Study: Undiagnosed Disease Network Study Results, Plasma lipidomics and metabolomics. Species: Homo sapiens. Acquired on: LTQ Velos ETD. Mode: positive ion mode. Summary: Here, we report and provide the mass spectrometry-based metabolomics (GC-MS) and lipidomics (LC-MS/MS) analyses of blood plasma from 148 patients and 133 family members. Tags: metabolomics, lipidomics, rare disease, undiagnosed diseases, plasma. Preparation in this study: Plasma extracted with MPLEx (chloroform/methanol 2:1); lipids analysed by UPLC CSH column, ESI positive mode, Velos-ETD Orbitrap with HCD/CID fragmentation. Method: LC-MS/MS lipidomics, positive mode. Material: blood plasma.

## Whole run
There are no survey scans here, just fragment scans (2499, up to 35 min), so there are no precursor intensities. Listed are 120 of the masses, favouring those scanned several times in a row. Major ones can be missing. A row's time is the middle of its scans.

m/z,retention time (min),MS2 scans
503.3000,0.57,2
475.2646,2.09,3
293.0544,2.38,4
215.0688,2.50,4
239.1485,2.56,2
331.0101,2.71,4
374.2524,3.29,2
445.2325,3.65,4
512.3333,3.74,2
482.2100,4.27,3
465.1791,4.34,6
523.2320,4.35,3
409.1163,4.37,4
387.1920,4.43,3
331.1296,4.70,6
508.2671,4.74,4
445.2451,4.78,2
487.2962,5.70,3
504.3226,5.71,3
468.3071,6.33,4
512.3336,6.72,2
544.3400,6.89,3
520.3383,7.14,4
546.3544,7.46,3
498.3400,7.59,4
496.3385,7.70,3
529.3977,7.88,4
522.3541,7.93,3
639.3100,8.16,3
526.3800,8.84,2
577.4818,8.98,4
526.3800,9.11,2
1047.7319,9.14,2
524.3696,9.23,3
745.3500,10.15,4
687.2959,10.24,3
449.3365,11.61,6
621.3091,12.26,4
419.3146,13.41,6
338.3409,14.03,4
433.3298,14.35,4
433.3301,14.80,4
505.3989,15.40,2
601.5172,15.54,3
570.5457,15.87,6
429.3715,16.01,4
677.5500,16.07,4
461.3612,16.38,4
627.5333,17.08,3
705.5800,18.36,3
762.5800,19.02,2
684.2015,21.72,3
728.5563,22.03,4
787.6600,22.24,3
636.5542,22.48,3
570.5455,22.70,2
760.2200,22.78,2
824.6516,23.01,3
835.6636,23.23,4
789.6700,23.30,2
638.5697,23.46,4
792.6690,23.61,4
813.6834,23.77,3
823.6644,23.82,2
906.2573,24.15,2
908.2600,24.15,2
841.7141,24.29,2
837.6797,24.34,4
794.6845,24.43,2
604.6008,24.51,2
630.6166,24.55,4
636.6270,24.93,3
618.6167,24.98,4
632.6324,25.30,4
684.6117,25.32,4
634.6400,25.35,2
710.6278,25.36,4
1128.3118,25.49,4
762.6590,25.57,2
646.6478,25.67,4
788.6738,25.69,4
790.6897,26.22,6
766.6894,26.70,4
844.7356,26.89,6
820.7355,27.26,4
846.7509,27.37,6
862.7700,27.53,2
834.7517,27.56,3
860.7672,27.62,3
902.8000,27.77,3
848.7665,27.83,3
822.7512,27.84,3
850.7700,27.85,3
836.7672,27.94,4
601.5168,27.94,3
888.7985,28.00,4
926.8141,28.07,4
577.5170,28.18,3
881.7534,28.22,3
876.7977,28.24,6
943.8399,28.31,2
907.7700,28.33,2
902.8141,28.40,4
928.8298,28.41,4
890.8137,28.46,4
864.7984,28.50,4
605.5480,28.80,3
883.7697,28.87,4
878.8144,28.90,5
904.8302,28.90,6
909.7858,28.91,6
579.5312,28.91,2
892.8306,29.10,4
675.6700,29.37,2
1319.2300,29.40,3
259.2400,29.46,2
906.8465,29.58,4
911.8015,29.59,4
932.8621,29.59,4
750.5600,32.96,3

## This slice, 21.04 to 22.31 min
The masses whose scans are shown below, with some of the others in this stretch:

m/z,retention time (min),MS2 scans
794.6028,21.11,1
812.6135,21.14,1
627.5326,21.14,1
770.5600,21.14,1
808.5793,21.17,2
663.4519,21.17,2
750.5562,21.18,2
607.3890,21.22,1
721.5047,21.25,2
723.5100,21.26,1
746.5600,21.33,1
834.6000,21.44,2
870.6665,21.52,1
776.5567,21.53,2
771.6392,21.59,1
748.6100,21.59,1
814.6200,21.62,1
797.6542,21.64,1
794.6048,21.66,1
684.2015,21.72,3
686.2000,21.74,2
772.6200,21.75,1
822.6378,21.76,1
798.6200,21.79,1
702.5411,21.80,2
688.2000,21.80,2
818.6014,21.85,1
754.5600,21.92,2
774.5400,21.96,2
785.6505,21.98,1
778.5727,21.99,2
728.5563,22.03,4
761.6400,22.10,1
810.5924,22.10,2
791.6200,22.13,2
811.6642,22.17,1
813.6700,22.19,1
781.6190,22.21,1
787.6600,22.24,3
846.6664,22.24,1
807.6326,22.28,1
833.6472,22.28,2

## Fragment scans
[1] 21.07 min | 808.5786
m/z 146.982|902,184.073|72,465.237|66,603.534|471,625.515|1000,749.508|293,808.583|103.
Best ion formula, uncertain: C44H84NNaO8P+.
Assigned peaks:
m/z 808.583 C44H84NNaO8P+ precursor
m/z 749.508 C41H75NaO8P+
m/z 465.237 C23H39NaO6P+
m/z 146.982 C2H5NaO4P+

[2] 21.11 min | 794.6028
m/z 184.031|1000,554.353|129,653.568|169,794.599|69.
Best ion formula, uncertain: C46H85NO7P+.

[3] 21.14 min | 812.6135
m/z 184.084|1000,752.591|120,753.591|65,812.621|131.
Best ion formula, uncertain: C46H87NO8P+. This scan alone may not settle the call. Much of the strong signal is not assigned to this ion.

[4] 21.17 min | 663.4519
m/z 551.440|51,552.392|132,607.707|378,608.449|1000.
Composition C42H64O4P+; not identified further. This scan alone may not settle the call. Much of the strong signal is not assigned to this ion.

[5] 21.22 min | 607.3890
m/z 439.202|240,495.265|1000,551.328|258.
Ion C38H56O4P+, likely [M+H]+ of C38H55O4P; structure open.
Assigned peaks:
m/z 551.328 C34H48O4P+
m/z 495.265 C30H40O4P+
m/z 439.202 C26H32O4P+
Candidates for C38H55O4P [M+H]+, with the chance of each:
CC(C)(C)c1ccc(OP(=O)(Oc2ccc(C(C)(C)C)cc2C(C)(C)C)Oc2ccc(C(C)(C)C)cc2C(C)(C)C)cc1 (in silico) (16%)
(2-tert-butylphenyl) bis(2,4-ditert-butylphenyl) phosphate, CC(C)(C)c1ccc(OP(=O)(Oc2ccccc2C(C)(C)C)Oc2ccc(C(C)(C)C)cc2C(C)(C)C)c(C(C)(C)C)c1 (4%)
other (80%)

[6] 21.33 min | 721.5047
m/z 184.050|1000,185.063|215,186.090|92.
Best ion formula, uncertain: C38H73O12+. This scan alone may not settle the call. Much of the strong signal is not assigned to this ion.

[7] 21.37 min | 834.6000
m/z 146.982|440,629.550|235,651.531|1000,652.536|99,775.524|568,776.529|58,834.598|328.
Best ion formula, uncertain: C46H86NNaO8P+.
Assigned peaks:
m/z 834.598 C46H86NNaO8P+ precursor
m/z 775.524 C43H77NaO8P+
m/z 146.982 C2H5NaO4P+

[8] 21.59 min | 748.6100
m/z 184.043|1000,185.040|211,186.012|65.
Best ion formula, uncertain: C42H85NO7P+. What was isolated is the M+2 isotope of that ion.

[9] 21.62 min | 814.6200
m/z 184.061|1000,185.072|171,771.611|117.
Best ion formula, uncertain: C46H87NO8P+. What was isolated is the M+2 isotope of that ion.

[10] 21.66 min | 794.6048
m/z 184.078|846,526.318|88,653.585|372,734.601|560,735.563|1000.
Best ion formula, uncertain: C46H85NO7P+. This scan alone may not settle the call.

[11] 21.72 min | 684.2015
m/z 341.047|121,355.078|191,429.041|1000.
Likely siloxane background ion. This scan alone may not settle the call.

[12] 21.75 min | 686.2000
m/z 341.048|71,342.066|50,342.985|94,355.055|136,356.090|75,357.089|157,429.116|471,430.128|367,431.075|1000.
Likely siloxane background ion. This scan alone may not settle the call.

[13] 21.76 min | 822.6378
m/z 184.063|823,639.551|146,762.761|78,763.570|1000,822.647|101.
Best ion formula, uncertain: C48H89NO7P+. This scan alone may not settle the call.

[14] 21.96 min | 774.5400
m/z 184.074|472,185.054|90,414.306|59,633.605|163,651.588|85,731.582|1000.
Best ion formula, uncertain: C45H77NO7P+. This scan alone may not settle the call. Much of the strong signal is not assigned to this ion.

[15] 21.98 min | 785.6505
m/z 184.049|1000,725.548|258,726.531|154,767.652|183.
Likely the lipid SM 40:2;O2 (C45H89N2O6P, [M+H]+). This scan alone may not settle the call.

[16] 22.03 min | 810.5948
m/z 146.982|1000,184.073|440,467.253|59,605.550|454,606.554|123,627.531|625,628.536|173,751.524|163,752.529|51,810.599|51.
Composition C44H86NNaO8P+; not identified further. This scan alone may not settle the call.
Assigned peaks:
m/z 810.599 C44H86NNaO8P+ precursor
m/z 751.524 C41H77NaO8P+
m/z 605.550 C39H73O4+
m/z 467.253 C23H41NaO6P+
m/z 146.982 C2H5NaO4P+

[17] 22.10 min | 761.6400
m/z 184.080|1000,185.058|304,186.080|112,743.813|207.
Best ion formula, uncertain: C43H88N2O6P+. What was isolated is the M+2 isotope of that ion.

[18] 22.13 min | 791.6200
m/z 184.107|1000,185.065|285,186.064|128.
Best ion formula, uncertain: C47H84NO8+. What was isolated is the M+1 isotope of that ion.

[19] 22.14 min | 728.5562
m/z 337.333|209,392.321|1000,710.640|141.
Composition C41H79NO7P+; not identified further. This scan alone may not settle the call.

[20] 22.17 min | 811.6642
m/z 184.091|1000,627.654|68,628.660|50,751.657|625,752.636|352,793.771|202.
Best ion formula, uncertain: C47H92N2O6P+. This scan alone may not settle the call. Much of the strong signal is not assigned to this ion.

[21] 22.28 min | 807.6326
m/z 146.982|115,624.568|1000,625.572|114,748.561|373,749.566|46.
A weak lead: SM 40:2;O2, C45H89N2O6P, [M+Na]+.
Assigned peaks:
m/z 748.561 C42H80NNaO6P+
m/z 146.982 C2H5NaO4P+

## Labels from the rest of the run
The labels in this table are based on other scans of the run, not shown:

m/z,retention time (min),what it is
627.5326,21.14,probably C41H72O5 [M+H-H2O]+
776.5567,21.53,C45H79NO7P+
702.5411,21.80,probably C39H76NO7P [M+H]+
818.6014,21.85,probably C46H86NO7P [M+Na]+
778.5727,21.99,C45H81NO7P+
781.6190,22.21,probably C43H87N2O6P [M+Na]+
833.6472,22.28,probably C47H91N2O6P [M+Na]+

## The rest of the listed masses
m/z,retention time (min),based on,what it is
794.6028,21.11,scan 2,tentatively C46H85NO7P+
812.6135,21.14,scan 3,tentatively C46H87NO8P+ (the spectrum may be mixed)
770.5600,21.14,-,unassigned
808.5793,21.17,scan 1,tentatively C44H84NNaO8P+
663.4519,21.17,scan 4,probably C42H64O4P+ (the spectrum may be mixed)
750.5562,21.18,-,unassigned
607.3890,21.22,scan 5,probably C38H55O4P [M+H]+
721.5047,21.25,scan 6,tentatively C38H73O12+ (the spectrum may be mixed)
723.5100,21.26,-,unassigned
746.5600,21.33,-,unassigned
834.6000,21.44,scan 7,tentatively C46H86NNaO8P+
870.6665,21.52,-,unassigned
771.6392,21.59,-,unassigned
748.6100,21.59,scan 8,perhaps an isotope peak of C42H85NO7P+
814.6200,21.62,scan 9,perhaps an isotope peak of C46H87NO8P+
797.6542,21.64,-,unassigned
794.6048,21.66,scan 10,tentatively C46H85NO7P+
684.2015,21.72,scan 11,probably a siloxane background ion
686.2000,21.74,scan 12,probably a siloxane background ion
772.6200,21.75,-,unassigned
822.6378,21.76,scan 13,tentatively C48H89NO7P+
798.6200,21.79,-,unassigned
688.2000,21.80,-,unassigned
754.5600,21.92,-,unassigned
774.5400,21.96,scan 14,tentatively C45H77NO7P+ (the spectrum may be mixed)
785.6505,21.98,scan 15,"likely SM 40:2;O2, C45H89N2O6P [M+H]+"
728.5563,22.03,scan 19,probably C41H79NO7P+
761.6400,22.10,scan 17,perhaps an isotope peak of C43H88N2O6P+
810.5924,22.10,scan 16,probably C44H86NNaO8P+
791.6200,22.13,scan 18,perhaps an isotope peak of C47H84NO8+
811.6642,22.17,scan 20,tentatively C47H92N2O6P+ (the spectrum may be mixed)
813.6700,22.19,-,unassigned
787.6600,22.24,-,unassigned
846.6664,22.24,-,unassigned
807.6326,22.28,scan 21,"tentatively SM 40:2;O2, C45H89N2O6P [M+Na]+"